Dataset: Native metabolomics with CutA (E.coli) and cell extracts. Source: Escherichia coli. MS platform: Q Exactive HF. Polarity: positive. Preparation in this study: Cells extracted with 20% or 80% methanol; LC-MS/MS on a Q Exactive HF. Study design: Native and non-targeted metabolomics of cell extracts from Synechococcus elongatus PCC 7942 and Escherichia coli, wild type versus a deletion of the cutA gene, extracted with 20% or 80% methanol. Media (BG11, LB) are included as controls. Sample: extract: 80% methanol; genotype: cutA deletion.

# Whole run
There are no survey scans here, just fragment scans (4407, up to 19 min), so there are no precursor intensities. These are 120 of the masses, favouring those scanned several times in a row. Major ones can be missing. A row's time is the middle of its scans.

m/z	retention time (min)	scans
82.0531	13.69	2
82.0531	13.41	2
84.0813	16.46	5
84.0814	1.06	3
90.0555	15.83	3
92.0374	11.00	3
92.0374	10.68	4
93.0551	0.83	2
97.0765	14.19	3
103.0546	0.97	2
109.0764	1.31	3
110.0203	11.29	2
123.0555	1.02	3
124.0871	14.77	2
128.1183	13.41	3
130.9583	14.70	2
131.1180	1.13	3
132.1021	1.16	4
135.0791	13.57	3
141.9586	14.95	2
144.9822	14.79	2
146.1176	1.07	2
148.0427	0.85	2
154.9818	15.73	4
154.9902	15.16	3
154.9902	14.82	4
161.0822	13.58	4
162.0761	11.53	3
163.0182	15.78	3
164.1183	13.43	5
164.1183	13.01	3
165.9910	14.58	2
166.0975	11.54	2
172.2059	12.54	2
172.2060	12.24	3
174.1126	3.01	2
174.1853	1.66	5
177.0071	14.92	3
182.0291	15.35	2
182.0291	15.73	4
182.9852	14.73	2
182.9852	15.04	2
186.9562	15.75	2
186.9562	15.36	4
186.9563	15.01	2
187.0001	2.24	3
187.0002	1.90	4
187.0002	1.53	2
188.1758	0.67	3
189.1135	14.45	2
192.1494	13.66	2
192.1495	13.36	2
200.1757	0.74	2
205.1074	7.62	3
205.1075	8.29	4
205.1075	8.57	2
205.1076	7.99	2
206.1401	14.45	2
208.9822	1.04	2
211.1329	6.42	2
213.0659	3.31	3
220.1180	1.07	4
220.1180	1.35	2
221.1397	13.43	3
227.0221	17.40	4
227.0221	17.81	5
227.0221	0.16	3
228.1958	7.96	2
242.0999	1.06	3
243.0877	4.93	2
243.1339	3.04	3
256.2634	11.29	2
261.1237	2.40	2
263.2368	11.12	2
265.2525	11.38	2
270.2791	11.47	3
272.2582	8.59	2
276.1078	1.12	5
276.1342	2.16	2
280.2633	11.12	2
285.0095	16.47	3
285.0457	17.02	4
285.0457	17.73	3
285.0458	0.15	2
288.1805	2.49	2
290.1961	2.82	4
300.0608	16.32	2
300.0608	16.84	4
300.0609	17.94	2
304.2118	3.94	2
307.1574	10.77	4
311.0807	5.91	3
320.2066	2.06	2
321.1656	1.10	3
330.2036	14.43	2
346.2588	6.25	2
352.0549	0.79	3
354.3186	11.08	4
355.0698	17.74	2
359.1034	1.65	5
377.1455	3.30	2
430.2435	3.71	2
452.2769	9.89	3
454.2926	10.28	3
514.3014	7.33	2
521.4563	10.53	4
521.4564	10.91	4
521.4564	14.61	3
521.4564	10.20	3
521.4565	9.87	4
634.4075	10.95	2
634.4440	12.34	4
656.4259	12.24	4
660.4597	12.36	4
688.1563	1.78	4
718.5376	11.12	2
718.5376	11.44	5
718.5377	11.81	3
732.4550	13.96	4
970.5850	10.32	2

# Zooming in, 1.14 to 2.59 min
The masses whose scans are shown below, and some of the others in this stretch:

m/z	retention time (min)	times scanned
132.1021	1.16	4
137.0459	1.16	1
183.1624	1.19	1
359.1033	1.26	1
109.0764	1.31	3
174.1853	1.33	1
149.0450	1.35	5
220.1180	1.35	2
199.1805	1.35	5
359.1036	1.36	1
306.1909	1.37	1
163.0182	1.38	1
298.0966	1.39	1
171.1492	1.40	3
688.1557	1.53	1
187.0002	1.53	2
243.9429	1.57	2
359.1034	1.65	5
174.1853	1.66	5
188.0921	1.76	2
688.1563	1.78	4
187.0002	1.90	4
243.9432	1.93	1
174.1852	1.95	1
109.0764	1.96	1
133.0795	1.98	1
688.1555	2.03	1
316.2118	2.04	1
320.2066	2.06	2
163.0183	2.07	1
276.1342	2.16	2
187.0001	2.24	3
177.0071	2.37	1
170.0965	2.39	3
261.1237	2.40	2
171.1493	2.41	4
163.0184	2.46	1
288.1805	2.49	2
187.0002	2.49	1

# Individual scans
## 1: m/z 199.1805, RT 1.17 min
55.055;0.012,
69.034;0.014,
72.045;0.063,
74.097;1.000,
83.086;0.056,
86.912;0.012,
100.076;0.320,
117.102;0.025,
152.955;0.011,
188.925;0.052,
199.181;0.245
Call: Assigned ions: 100.076 C5H10NO+, 83.086 C6H11+, 74.097 C4H12N+, 72.045 C3H6NO+. Likely formula C11H22N2O ([M+H]+, ion C11H23N2O+). Likely class: Organic carbonic acids and derivatives.
Candidates for C11H22N2O [M+H]+, with the chance of each: 3-cyclohexyl-1,1-diethylurea, CCN(CC)C(=O)NC1CCCCC1 (20%) | not listed (80%)

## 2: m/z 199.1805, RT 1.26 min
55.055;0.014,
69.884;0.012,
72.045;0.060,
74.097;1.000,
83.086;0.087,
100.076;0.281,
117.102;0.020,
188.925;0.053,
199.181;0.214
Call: Peaks explained: 100.076 C5H10NO+, 83.086 C6H11+, 74.097 C4H12N+, 72.045 C3H6NO+. Likely formula C11H22N2O ([M+H]+, ion C11H23N2O+). Likely class: Organic carbonic acids and derivatives.
Candidates for C11H22N2O [M+H]+, with the chance of each: 3-cyclohexyl-1,1-diethylurea, CCN(CC)C(=O)NC1CCCCC1 (20%) | not listed (80%)

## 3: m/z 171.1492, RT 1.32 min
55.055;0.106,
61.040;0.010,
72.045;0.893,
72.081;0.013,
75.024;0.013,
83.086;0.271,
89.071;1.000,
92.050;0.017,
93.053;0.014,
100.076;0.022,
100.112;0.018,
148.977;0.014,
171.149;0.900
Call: Assigned product ions: 89.071 C3H9N2O+, 72.045 C3H6NO+. Likely formula C9H18N2O ([M+H]+, ion C9H19N2O+).
Candidates for C9H18N2O [M+H]+, with the chance of each: 3-Cyclohexyl-1,1-dimethylurea, CN(C)C(=O)NC1CCCCC1 (28%) | not listed (72%)

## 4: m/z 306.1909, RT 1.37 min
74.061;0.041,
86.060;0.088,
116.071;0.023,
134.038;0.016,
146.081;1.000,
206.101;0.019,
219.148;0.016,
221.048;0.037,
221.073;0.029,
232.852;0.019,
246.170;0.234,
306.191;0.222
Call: Peaks explained: 246.170 C12H24NO4+, 146.081 C6H12NO3+, 86.060 C4H8NO+. Likely formula C14H27NO6 ([M+H]+, ion C14H28NO6+).

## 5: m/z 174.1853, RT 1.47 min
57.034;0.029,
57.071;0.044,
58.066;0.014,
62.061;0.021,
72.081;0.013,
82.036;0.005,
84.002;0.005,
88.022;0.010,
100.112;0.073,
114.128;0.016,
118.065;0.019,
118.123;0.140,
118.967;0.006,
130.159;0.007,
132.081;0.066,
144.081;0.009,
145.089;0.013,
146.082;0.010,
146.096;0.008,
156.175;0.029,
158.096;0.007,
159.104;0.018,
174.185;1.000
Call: Fragments: 118.123 C6H16NO+, 100.112 C6H14N+. Likely 2-(dibutylamino)ethanol, CCCCN(CCO)CCCC (C10H23NO, [M+H]+). Likely class: Organonitrogen compounds.
Candidates for C10H23NO [M+H]+, with the chance of each: 2-(dibutylamino)ethanol, CCCCN(CCO)CCCC (80%) | not listed (20%)

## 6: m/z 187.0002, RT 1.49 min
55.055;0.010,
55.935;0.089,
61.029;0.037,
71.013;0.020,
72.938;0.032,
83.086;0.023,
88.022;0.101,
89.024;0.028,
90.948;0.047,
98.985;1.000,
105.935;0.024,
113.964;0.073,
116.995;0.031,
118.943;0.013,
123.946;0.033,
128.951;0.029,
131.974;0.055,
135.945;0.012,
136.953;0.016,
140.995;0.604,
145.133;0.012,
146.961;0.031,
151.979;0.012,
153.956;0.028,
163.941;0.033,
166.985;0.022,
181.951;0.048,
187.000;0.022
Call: Assigned product ions: 140.995 C2H6O5P+, 98.985 H4O4P+. Likely 3-phosphoglyceric acid, O=C(O)C(O)COP(=O)(O)O (C3H7O7P, [M+H]+). Likely class: Organooxygen compounds.
Candidates for C3H7O7P [M+H]+, with the chance of each: 3-phosphoglyceric acid, O=C(O)C(O)COP(=O)(O)O (74%) | 2-phosphoglyceric acid, O=C(O)C(CO)OP(=O)(O)O (7%) | not listed (19%)

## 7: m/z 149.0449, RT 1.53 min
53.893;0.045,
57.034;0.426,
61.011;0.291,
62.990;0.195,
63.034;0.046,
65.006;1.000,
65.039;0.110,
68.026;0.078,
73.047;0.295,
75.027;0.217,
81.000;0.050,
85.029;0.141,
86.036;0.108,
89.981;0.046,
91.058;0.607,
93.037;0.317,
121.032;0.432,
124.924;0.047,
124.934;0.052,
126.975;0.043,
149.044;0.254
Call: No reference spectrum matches. No formula scored well. Neutral losses: CH2O2 + H2O to 85.029. By mass alone: 85.029 C4H5O2+.

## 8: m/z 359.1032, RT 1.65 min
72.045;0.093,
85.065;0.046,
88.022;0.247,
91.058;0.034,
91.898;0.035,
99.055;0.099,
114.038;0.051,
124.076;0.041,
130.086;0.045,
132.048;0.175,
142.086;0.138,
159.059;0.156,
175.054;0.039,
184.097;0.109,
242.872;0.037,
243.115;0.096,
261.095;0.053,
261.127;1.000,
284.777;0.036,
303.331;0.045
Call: Assigned ions: 261.127 C11H21N2O3S+, 88.022 C3H6NS+. Likely Phosphopantetheine, CC(C)(COP(=O)(O)O)C(O)C(=O)NCCC(=O)NCCS (C11H23N2O7PS, [M+H]+). Likely class: Organic phosphoric acids and derivatives.
Candidates for C11H23N2O7PS [M+H]+, with the chance of each: Phosphopantetheine, CC(C)(COP(=O)(O)O)C(O)C(=O)NCCC(=O)NCCS (80%) | not listed (20%)

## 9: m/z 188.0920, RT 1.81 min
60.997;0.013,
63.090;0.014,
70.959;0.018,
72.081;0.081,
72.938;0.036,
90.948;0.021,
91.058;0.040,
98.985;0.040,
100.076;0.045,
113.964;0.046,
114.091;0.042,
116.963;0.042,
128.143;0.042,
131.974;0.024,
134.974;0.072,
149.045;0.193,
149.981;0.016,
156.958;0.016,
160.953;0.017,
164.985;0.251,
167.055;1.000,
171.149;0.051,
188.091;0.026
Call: Likely siloxane background ion.

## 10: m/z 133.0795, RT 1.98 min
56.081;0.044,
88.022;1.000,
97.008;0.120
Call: Likely formula C5H12N2S ([M+H]+, ion C5H13N2S+).
Candidates for C5H12N2S [M+H]+, with the chance of each: Tetramethylthiourea, CN(C)C(=S)N(C)C (7%) | N,N'-Diethylthiourea, CCNC(=S)NCC (6%) | not listed (87%)

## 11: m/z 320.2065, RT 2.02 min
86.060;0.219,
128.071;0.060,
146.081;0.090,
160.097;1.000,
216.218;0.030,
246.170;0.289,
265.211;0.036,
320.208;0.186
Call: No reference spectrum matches. Candidate ion formulas, none certain: C15H30NO6+, score 0.88. If C15H30NO6+: fragments: 246.170 C12H24NO4+, 160.097 C7H14NO3+, 146.081 C6H12NO3+, 128.071 C6H10NO2+, 86.060 C4H8NO+.

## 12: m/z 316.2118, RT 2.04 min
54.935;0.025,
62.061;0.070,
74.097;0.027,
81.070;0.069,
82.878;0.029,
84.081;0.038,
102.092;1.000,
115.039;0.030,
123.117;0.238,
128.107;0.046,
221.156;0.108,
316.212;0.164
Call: Assigned product ions: 128.107 C7H14NO+, 123.117 C9H15+, 102.092 C5H12NO+, 81.070 C6H9+, 62.061 C2H8NO+. Likely formula C16H29NO5 ([M+H]+, ion C16H30NO5+). Likely class: Fatty Acyls.
Candidates for C16H29NO5 [M+H]+, with the chance of each: COC(=O)CCC(=O)OCCN1C(C)(C)CC(O)CC1(C)C (11%) | CC1(C)CC(OC(=O)CCCC(=O)O)CC(C)(C)N1CCO (in silico) (3%) | COC(=O)CCC(=O)OC1CC(C)(C)N(CCO)C(C)(C)C1 (in silico) (3%) | not listed (83%)

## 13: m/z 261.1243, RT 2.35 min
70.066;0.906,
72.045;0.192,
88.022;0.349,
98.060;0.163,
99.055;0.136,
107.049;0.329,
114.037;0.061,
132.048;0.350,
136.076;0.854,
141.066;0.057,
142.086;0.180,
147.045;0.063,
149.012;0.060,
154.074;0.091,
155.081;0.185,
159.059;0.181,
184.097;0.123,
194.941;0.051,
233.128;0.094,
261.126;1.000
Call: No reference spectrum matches. No formula scored well. By mass alone: 155.081 C7H11N2O2+, 136.076 C8H10NO+, 107.049 C7H7O+, 72.045 C3H6NO+, 70.066 C4H8N+. Often a marker: 136.076 (tyrosine immonium), 70.066 (proline immonium); isomers are possible.

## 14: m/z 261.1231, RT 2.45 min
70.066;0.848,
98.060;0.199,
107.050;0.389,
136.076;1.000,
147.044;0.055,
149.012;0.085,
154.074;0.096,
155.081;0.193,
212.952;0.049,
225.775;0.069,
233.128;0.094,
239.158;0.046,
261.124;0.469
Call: Neutral losses: CO (carbon monoxide) to 233.128. Characteristic ions: 136.076 tyrosine immonium, 107.050 hydroxybenzyl, 70.066 pyrrolinium (proline/pyrrolidine immonium). Level 2: cyclo(tyrosyl-prolyl) | C14H16N2O3 | [M+H]+ | O=C1C(Cc2ccc(O)cc2)N=C(O)C2CCCN12. Class: Carboxylic acids and derivatives.

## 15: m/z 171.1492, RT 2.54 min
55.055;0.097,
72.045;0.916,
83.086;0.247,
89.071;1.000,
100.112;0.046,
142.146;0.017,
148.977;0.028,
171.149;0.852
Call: Peaks explained: 100.112 C6H14N+, 89.071 C3H9N2O+, 83.086 C6H11+, 72.045 C3H6NO+, 55.055 C4H7+. Likely formula C9H18N2O ([M+H]+, ion C9H19N2O+).
Candidates for C9H18N2O [M+H]+, with the chance of each: 3-Cyclohexyl-1,1-dimethylurea, CN(C)C(=O)NC1CCCCC1 (28%) | not listed (72%)

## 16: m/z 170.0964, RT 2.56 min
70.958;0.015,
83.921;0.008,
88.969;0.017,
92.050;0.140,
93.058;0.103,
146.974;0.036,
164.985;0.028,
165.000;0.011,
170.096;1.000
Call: Composition C12H12N+; not identified further. Likely class: Benzene and substituted derivatives.

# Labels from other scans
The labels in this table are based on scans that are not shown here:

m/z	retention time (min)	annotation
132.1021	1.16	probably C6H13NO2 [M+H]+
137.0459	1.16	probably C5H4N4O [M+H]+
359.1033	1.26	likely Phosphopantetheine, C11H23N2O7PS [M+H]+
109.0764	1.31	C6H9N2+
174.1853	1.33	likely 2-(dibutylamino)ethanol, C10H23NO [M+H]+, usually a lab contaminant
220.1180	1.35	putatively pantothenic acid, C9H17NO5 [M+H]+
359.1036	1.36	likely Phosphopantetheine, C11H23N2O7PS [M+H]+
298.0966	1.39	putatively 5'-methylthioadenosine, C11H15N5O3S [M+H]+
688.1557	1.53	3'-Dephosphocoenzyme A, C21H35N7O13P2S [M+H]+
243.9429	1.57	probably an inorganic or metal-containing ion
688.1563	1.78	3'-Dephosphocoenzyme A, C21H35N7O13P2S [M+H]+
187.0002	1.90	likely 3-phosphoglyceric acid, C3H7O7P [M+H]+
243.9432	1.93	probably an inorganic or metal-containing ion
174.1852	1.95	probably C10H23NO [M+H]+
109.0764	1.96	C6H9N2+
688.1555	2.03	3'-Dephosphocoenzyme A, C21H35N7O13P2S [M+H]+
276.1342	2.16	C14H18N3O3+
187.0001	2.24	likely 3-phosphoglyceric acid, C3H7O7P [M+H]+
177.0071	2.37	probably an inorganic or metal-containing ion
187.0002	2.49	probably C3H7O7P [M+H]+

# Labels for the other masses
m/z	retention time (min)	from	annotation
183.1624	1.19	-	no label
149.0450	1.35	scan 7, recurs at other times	no label (perhaps background, or a peak's tail)
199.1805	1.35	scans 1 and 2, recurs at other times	probably C11H22N2O [M+H]+ (perhaps background, or a peak's tail)
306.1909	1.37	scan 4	probably C14H27NO6 [M+H]+
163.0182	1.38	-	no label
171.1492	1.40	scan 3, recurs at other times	probably C9H18N2O [M+H]+ (perhaps background, or a peak's tail)
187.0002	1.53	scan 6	likely 3-phosphoglyceric acid, C3H7O7P [M+H]+
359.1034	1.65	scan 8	likely Phosphopantetheine, C11H23N2O7PS [M+H]+
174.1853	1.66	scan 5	likely 2-(dibutylamino)ethanol, C10H23NO [M+H]+, usually a lab contaminant
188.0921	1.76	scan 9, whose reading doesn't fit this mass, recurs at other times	no label (perhaps background, or a peak's tail)
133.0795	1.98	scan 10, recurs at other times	probably C5H12N2S [M+H]+ (perhaps background, or a peak's tail)
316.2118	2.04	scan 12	probably C16H29NO5 [M+H]+
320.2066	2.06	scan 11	no label
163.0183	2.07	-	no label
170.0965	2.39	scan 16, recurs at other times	C12H12N+ (perhaps background, or a peak's tail)
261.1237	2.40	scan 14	putatively cyclo(tyrosyl-prolyl), C14H16N2O3 [M+H]+
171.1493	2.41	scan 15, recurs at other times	probably C9H18N2O [M+H]+ (perhaps background, or a peak's tail)
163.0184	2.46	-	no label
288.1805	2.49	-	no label